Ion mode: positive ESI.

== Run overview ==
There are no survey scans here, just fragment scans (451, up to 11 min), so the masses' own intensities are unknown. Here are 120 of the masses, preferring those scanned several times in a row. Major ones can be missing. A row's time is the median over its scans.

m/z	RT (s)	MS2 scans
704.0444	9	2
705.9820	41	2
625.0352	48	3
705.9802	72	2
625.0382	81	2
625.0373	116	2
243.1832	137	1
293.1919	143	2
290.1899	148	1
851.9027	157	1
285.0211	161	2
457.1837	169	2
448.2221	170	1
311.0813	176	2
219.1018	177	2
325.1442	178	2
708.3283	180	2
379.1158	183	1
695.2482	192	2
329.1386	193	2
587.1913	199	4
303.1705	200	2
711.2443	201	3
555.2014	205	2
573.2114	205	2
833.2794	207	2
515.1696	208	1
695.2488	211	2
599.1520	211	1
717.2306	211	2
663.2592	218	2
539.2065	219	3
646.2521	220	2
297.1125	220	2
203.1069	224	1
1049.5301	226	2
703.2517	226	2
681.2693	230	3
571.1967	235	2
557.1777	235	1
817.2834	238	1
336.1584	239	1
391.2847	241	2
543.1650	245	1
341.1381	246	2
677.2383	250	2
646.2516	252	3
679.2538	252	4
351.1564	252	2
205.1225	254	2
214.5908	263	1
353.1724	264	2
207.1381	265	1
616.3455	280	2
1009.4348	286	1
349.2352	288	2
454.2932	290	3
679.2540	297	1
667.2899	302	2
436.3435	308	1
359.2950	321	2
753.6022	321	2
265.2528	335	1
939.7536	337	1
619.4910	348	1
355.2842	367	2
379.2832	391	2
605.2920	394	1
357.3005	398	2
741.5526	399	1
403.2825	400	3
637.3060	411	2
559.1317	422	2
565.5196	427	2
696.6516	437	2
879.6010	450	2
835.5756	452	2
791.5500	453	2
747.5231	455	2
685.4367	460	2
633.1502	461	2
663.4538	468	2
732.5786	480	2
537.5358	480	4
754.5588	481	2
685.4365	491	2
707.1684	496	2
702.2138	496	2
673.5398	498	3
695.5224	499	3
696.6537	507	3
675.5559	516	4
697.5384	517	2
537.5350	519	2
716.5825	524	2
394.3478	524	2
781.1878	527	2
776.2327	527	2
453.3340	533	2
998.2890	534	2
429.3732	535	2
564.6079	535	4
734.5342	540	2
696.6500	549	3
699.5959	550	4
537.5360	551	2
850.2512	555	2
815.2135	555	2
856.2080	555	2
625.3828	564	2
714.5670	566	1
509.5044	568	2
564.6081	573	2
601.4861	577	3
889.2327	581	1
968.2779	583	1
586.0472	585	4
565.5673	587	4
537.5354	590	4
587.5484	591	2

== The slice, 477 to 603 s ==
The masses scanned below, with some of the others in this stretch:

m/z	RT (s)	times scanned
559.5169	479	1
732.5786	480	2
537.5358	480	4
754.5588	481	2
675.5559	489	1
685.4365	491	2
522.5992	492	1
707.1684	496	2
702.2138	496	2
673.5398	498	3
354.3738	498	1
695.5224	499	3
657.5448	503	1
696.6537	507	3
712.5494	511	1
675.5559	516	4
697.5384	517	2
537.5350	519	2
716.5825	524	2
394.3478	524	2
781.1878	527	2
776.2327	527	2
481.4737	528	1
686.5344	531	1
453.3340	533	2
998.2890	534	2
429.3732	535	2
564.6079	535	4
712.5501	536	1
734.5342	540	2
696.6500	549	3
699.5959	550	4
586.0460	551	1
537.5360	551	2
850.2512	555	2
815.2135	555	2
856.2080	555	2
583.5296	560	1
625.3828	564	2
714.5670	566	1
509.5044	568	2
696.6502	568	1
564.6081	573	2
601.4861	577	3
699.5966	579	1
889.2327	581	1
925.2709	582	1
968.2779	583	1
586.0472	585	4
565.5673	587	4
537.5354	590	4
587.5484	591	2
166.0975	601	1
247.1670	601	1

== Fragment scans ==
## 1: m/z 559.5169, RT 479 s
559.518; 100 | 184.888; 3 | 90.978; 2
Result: Composition C34H68N2NaO2+; not identified further. Another ion of the same compound would help confirm this.

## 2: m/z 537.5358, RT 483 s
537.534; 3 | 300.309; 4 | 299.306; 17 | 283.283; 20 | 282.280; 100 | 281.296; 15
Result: Tentatively N-[2-(hexadecanoylamino)ethyl]hexadecanamide, CCCCCCCCCCCCCCCC(=O)NCCNC(=O)CCCCCCCCCCCCCCC or a related isomer (C34H68N2O2, [M+H]+). Estimated probability 0.68. Likely class: Fatty Acyls.
Annotated peaks:
- 281.296: C18H37N2+
- 282.280: C18H36NO+
- 299.306: C18H39N2O+
- 537.534: C34H69N2O2+ (precursor)

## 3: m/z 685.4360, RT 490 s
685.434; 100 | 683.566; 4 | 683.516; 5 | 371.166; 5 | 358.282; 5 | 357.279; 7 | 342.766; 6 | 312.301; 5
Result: Tentative composition C42H63NaO4P+. Another ion of the same compound would help confirm this.

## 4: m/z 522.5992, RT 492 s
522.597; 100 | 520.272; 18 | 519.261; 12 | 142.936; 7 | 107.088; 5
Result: Tentative composition C36H76N+. This scan alone may not settle the call.

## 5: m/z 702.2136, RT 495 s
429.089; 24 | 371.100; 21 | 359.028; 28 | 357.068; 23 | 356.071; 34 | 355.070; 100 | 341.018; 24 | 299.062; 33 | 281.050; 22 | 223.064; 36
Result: No formula scored well. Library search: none.

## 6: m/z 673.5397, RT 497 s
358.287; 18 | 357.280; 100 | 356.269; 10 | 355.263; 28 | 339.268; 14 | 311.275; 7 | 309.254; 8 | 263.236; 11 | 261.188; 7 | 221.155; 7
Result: Tentative composition C42H73O6+. Estimated probability 0.55.
Structure candidates for C42H72O6 [M+H]+, most likely first:
- 0.07 CCCCCCC(O)CC=CCCCCCCCC(=O)OC1CCC2(C)C(CCC3C2CC(O)C2(C)C(C(C)CCC(=O)O)CCC32)C1 (in silico)
- 0.04 CCCCCCC(O)CC=CCCCCCCCC(=O)OC1CCC2(C)C(C1)CC(O)C1C2CCC2(C)C(C(C)CCC(=O)O)CCC12 (in silico)
- 0.89 none of these
Annotated peaks:
- 221.155: C14H21O2+
- 339.268: C24H35O+
- 355.263: C24H35O2+
- 357.280: C24H37O2+
- 358.287: C24H38O2+•

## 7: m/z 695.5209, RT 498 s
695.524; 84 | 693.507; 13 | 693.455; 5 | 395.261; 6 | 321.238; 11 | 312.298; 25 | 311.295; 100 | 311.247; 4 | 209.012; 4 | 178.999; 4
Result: Tentative composition C42H72NaO6+. This scan alone may not settle the call. Estimated probability 0.69.
Annotated peaks:
- 311.295: C20H39O2+
- 695.524: C42H72NaO6+ (precursor)

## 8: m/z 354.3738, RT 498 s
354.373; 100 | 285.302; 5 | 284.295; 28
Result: Likely formula C23H47NO ([M+H]+, ion C23H48NO+). This scan alone may not settle the call. Estimated probability 0.73.
Structure candidates for C23H47NO [M+H]+, most likely first:
- 0.18 amylamine-C18:0, CCCCCCCCCCCCCCCCCC(=O)NCCCCC
- 0.07 N-(3-methylbutyl)octadecanamide, CCCCCCCCCCCCCCCCCC(=O)NCCC(C)C
- 0.04 N-undecyldodecanamide, CCCCCCCCCCCNC(=O)CCCCCCCCCCC
- 0.71 none of these
Annotated peaks:
- 284.295: C18H38NO+ loss of C5H10
- 354.373: C23H48NO+ (precursor)

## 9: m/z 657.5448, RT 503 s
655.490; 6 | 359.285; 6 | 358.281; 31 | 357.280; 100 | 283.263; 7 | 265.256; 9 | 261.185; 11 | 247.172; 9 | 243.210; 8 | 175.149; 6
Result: Tentatively CCCCCCCCC=CCCCCCCCC(=O)OC1CCC2(C)C(CCC3C2CC(O)C2(C)C(C(C)CCC(=O)O)CCC32)C1 or a related isomer (C42H72O5, [M+H]+). This scan alone may not settle the call. Estimated probability 0.57.
Structure candidates for C42H72O5 [M+H]+, most likely first:
- 0.20 CCCCCCCCC=CCCCCCCCC(=O)OC1CCC2(C)C(CCC3C2CC(O)C2(C)C(C(C)CCC(=O)O)CCC32)C1
- 0.08 CCCCCCCCC=CCCCCCCCC(=O)OC1CC2CC(O)CCC2(C)C2CCC3(C)C(C(C)CCC(=O)O)CCC3C12
- 0.06 CCCCCCCCC=CCCCCCCCC(=O)OC1CCC2(C)C(C1)CC(O)C1C2CCC2(C)C(C(C)CCC(=O)O)CCC12 (in silico)
- 0.66 none of these
Annotated peaks:
- 175.149: C13H19+
- 261.185: C17H25O2+
- 357.280: C24H37O2+

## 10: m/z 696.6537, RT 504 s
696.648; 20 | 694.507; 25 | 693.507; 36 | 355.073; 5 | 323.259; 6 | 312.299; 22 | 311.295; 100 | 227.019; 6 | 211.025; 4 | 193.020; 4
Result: Tentative composition C43H86NO5+. This scan alone may not settle the call. Estimated probability 0.77.
Structure candidates for C43H86NO5 [M]+, most likely first:
- 0.25 2-hydroxyethyl-methyl-bis(2-octadecanoyloxyethyl)azanium, CCCCCCCCCCCCCCCCCC(=O)OCC[N+](C)(CCO)CCOC(=O)CCCCCCCCCCCCCCCCC
- 0.75 none of these
Annotated peaks:
- 311.295: C20H39O2+
- 323.259: C20H35O3+
- 696.648: C43H86NO5+ (precursor)

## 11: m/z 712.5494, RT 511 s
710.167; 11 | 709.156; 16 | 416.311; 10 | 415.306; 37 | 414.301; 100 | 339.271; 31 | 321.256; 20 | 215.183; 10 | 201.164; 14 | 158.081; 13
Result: Tentatively CCCCCC=CCC=CCCCCCCCC(=O)OC1CCC2(C)C(CCC3C2CC(O)C2(C)C(C(C)CCC(=O)NCC(=O)O)CCC32)C1 or a related isomer (C44H73NO6, [M+H]+). This scan alone may not settle the call. Estimated probability 0.51.
Structure candidates for C44H73NO6 [M+H]+, most likely first:
- 0.31 CCCCCC=CCC=CCCCCCCCC(=O)OC1CCC2(C)C(CCC3C2CC(O)C2(C)C(C(C)CCC(=O)NCC(=O)O)CCC32)C1
- 0.03 CCCCCC=CCC=CCCCCCCCC(=O)OC1CCC2(C)C(C1)CC(O)C1C2CCC2(C)C(C(C)CCC(=O)NCC(=O)O)CCC12 (in silico)
- 0.66 none of these
Annotated peaks:
- 158.081: C7H12NO3+
- 201.164: C15H21+
- 414.301: C26H40NO3+

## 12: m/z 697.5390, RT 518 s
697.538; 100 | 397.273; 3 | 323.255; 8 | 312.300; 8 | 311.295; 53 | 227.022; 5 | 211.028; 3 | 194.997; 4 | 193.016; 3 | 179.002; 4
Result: Tentative composition C42H74NaO6+. Estimated probability 0.53.
Structure candidates for C42H74O6 [M+Na]+, most likely first:
- 0.10 CCCCCCC(O)CCCCCCCCCCC(=O)OC1CCC2(C)C(CCC3C2CC(O)C2(C)C(C(C)CCC(=O)O)CCC32)C1 (in silico)
- 0.90 none of these
Annotated peaks:
- 311.295: C20H39O2+
- 323.255: C18H36NaO3+
- 397.273: C24H38NaO3+
- 697.538: C42H74NaO6+ (precursor)

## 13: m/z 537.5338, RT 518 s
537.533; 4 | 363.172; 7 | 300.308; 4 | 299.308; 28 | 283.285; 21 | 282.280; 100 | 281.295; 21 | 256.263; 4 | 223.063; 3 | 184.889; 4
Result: Tentative composition C34H69N2O2+. This scan alone may not settle the call. Estimated probability 0.63.
Structure candidates for C34H68N2O2 [M+H]+, most likely first:
- 0.19 N-[2-(hexadecanoylamino)ethyl]hexadecanamide, CCCCCCCCCCCCCCCC(=O)NCCNC(=O)CCCCCCCCCCCCCCC
- 0.03 2-hexyl-N-[2-(2-hexyldecanoylamino)ethyl]decanamide, CCCCCCCCC(CCCCCC)C(=O)NCCNC(=O)C(CCCCCC)CCCCCCCC
- 0.78 none of these
Annotated peaks:
- 281.295: C18H37N2+
- 282.280: C18H36NO+
- 537.533: C34H69N2O2+ (precursor)

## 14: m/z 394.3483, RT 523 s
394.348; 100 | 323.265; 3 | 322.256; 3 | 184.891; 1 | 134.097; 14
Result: Tentatively DODPA, CC(C)(C)CC(C)(C)c1ccc(Nc2ccc(C(C)(C)CC(C)(C)C)cc2)cc1 (C28H43N, [M+H]+). Estimated probability 0.57. Likely class: Benzene and substituted derivatives.
Structure candidates for C28H43N [M+H]+, most likely first:
- 0.57 DODPA, CC(C)(C)CC(C)(C)c1ccc(Nc2ccc(C(C)(C)CC(C)(C)C)cc2)cc1
- 0.03 CCC(C)(C)C(C)(C)c1ccc(Nc2ccc(C(C)(C)C(C)(C)CC)cc2)cc1
- 0.40 none of these
Annotated peaks:
- 134.097: C9H12N+
- 394.348: C28H44N+ (precursor)

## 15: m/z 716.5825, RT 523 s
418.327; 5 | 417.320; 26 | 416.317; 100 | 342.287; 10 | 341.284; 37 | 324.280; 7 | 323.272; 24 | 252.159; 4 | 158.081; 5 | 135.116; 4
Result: Likely formula C44H77NO6 ([M+H]+, ion C44H78NO6+). Estimated probability 0.89.
Structure candidates for C44H77NO6 [M+H]+, most likely first:
- 0.17 CCCCCCC(O)CCCCCCCCCCC(=O)OC1CCC2(C)C(CCC3C2CCC2(C)C(C(C)CCC(=O)NCC(=O)O)CCC32)C1 (in silico)
- 0.83 none of these
Annotated peaks:
- 135.116: C10H15+
- 158.081: C7H12NO3+
- 341.284: C24H37O+
- 416.317: C26H42NO3+

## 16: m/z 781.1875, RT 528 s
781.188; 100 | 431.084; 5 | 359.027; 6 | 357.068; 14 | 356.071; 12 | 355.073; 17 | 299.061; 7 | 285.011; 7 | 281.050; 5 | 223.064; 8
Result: No formula scored well. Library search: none.

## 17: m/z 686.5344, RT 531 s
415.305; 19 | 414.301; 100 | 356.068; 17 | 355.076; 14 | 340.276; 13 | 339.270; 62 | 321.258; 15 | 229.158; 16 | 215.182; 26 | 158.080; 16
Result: Likely formula C42H71NO6 ([M+H]+, ion C42H72NO6+). Estimated probability 0.87.
Structure candidates for C42H71NO6 [M+H]+, most likely first:
- 0.48 CCCCCCC=CCCCCCCCC(=O)OC1CCC2(C)C(CCC3C2CC(O)C2(C)C(C(C)CCC(=O)NCC(=O)O)CCC32)C1
- 0.04 CCCCCCC=CCCCCCCCC(=O)OC1CCC2(C)C(C1)CC(O)C1C2CCC2(C)C(C(C)CCC(=O)NCC(=O)O)CCC12 (in silico)
- 0.48 none of these
Annotated peaks:
- 321.258: C24H33+
- 339.270: C24H35O+
- 414.301: C26H40NO3+

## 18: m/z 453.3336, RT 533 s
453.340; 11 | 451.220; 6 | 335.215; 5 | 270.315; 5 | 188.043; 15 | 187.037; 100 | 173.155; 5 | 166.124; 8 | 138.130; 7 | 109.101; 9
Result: Tentative composition C28H46NaO3+. Estimated probability 0.58.
Structure candidates for C28H46O3 [M+Na]+, most likely first:
- 0.11 Cc1c(O)cc2c(c1C=O)OC(C)(CCCC(C)CCCC(C)CCCC(C)C)CC2
- 0.10 Cc1cc(O)c(C=O)c2c1OC(C)(CCCC(C)CCCC(C)CCCC(C)C)CC2
- 0.06 CC(=O)c1c(O)ccc2c1OC(C)(CCCC(C)CCCC(C)CCCC(C)C)CC2
- 0.04 CC(=O)c1cc2c(cc1O)OC(C)(CCCC(C)CCCC(C)CCCC(C)C)CC2
- 0.69 none of these
Annotated peaks:
- 109.101: C8H13+
- 173.155: C10H21O2+
- 187.037: C9H8NaO3+
- 453.340: C28H46NaO3+ (precursor)

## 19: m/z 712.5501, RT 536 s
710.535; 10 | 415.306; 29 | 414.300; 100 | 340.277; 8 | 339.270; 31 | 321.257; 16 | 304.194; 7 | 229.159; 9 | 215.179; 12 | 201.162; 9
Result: Tentatively CCCCCC=CCC=CCCCCCCCC(=O)OC1CCC2(C)C(CCC3C2CC(O)C2(C)C(C(C)CCC(=O)NCC(=O)O)CCC32)C1 or a related isomer (C44H73NO6, [M+H]+). Estimated probability 0.57.
Annotated peaks:
- 215.179: C16H23+
- 229.159: C16H21O+
- 321.257: C24H33+
- 339.270: C24H35O+
- 414.300: C26H40NO3+

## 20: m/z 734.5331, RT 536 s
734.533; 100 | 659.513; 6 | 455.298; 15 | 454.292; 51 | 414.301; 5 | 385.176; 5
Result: Elutes with scan 19, and together they fit one molecule, C44H73NO6, as [M+H]+ there and [M+Na]+ here. The ion is then C44H73NNaO6+.
Structure candidates for C44H73NO6 [M+Na]+, most likely first:
- 0.39 CCCCCC=CCC=CCCCCCCCC(=O)OC1CCC2(C)C(CCC3C2CC(O)C2(C)C(C(C)CCC(=O)NCC(=O)O)CCC32)C1
- 0.05 CCCCCC=CCC=CCCCCCCCC(=O)OC1CCC2(C)C(C1)CC(O)C1C2CCC2(C)C(C(C)CCC(=O)NCC(=O)O)CCC12 (in silico)
- 0.56 none of these
Annotated peaks:
- 414.301: C26H40NO3+
- 454.292: C26H41NNaO4+
- 734.533: C44H73NNaO6+ (precursor)

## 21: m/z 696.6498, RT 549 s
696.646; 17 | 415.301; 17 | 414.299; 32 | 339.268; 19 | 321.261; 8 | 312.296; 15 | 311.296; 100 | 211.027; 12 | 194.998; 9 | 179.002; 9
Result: Tentative composition C43H86NO5+.

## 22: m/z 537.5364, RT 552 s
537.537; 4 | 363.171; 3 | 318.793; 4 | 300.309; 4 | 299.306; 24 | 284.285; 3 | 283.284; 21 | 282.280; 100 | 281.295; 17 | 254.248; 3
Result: Tentatively N-[2-(hexadecanoylamino)ethyl]hexadecanamide, CCCCCCCCCCCCCCCC(=O)NCCNC(=O)CCCCCCCCCCCCCCC or a related isomer (C34H68N2O2, [M+H]+). Estimated probability 0.64.
Annotated peaks:
- 282.280: C18H36NO+
- 299.306: C18H39N2O+
- 537.537: C34H69N2O2+ (precursor)

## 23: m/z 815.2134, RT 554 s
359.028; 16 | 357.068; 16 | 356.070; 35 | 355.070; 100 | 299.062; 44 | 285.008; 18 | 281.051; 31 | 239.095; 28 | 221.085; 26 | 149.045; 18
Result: By mass alone: 149.045 C5H9O5+. No formula scored well. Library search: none.

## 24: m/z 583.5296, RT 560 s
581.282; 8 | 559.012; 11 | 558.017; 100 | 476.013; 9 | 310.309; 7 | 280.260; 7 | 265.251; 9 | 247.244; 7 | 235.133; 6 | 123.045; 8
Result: Composition C36H71O5+; not identified further. This scan alone may not settle the call. Much of the strong signal is not assigned to this ion.

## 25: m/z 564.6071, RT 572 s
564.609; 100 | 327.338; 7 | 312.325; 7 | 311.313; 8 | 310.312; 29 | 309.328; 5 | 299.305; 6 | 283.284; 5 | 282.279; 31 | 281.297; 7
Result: Candidate ion formulas, none certain: C38H78NO+ 0.19. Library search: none.

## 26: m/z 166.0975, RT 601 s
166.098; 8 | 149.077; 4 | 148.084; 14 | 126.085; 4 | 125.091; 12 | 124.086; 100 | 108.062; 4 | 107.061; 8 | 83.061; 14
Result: Likely formula C8H11N3O ([M+H]+, ion C8H12N3O+). Estimated probability 1.00.
Annotated peaks:
- 83.061: C4H7N2+ loss of C4H5NO
- 107.061: C6H7N2+ loss of C2H5NO
- 124.086: C6H10N3+ loss of C2H2O
- 166.098: C8H12N3O+ (precursor)

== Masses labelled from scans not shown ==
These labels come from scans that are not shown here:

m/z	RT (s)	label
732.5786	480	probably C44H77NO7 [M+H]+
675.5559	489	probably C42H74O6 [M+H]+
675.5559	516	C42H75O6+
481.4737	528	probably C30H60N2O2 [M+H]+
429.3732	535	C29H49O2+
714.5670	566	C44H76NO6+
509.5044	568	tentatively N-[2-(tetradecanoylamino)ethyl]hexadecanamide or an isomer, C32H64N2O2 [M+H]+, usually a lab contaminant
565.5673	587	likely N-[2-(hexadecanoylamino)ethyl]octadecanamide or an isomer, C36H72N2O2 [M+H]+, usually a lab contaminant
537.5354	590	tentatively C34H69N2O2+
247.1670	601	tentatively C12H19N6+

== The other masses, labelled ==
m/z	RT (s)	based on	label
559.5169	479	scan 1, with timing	probably [M+Na]+ of the molecule that gives 537.5358 (tentatively N-[2-(hexadecanoylamino)ethyl]hexadecanamide or an isomer), usually a lab contaminant
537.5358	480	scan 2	tentatively N-[2-(hexadecanoylamino)ethyl]hexadecanamide or an isomer, C34H68N2O2 [M+H]+, usually a lab contaminant
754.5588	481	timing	probably [M+Na]+ of the molecule that gives 732.5786 (C44H77NO7)
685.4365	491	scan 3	tentatively C42H63NaO4P+
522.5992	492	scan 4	tentatively C36H76N+
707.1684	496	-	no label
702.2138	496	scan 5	no label
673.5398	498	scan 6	tentatively C42H73O6+
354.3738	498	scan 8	probably C23H47NO [M+H]+
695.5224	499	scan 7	tentatively C42H72NaO6+
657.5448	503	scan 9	tentatively CCCCCCCCC=CCCCCCCCC(=O)OC1CCC2(C)C(CCC3C2CC(O)C2(C)C(C(C)CCC(=O)O)CCC32)C1 or an isomer, C42H72O5 [M+H]+
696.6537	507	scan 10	tentatively C43H86NO5+
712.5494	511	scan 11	tentatively CCCCCC=CCC=CCCCCCCCC(=O)OC1CCC2(C)C(CCC3C2CC(O)C2(C)C(C(C)CCC(=O)NCC(=O)O)CCC32)C1 or an isomer, C44H73NO6 [M+H]+
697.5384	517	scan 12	tentatively C42H74NaO6+
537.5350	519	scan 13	tentatively C34H69N2O2+
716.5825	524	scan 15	probably C44H77NO6 [M+H]+
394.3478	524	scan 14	tentatively DODPA, C28H43N [M+H]+, usually a lab contaminant
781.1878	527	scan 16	no label
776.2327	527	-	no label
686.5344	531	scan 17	probably C42H71NO6 [M+H]+
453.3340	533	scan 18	tentatively C28H46NaO3+
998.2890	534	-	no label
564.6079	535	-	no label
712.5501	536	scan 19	tentatively CCCCCC=CCC=CCCCCCCCC(=O)OC1CCC2(C)C(CCC3C2CC(O)C2(C)C(C(C)CCC(=O)NCC(=O)O)CCC32)C1 or an isomer, C44H73NO6 [M+H]+
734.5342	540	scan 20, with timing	probably [M+Na]+ of the molecule that gives 712.5501 (C44H73NO6)
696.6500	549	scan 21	tentatively C43H86NO5+
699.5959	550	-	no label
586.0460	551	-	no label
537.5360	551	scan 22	tentatively N-[2-(hexadecanoylamino)ethyl]hexadecanamide or an isomer, C34H68N2O2 [M+H]+, usually a lab contaminant
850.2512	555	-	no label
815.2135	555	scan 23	no label
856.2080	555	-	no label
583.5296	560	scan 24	probably C36H71O5+ (the spectrum may be mixed)
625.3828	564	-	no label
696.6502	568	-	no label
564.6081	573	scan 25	no label
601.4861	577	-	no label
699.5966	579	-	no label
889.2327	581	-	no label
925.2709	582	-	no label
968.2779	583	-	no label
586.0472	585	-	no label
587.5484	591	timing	probably [M+Na]+ of the molecule that gives 565.5673 (likely N-[2-(hexadecanoylamino)ethyl]octadecanamide or an isomer), usually a lab contaminant
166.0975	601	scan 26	probably C8H11N3O [M+H]+

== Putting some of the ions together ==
- At 480 s, 2 masses probably come from one molecule, C44H77NO7: 732.5786 [M+H]+ and 754.5588 [M+Na]+.
- At 480 s, 2 masses probably come from one molecule, tentatively N-[2-(hexadecanoylamino)ethyl]hexadecanamide or an isomer (C34H68N2O2), usually a lab contaminant: 537.5358 [M+H]+ and 559.5169 [M+Na]+.
- At 536 s, 2 masses probably come from one molecule, tentatively CCCCCC=CCC=CCCCCCCCC(=O)OC1CCC2(C)C(CCC3C2CC(O)C2(C)C(C(C)CCC(=O)NCC(=O)O)CCC32)C1 or an isomer (C44H73NO6): 712.5501 [M+H]+ and 734.5342 [M+Na]+.
- At 587 s, 2 masses probably come from one molecule, likely N-[2-(hexadecanoylamino)ethyl]octadecanamide or an isomer (C36H72N2O2), usually a lab contaminant: 565.5673 [M+H]+ and 587.5484 [M+Na]+.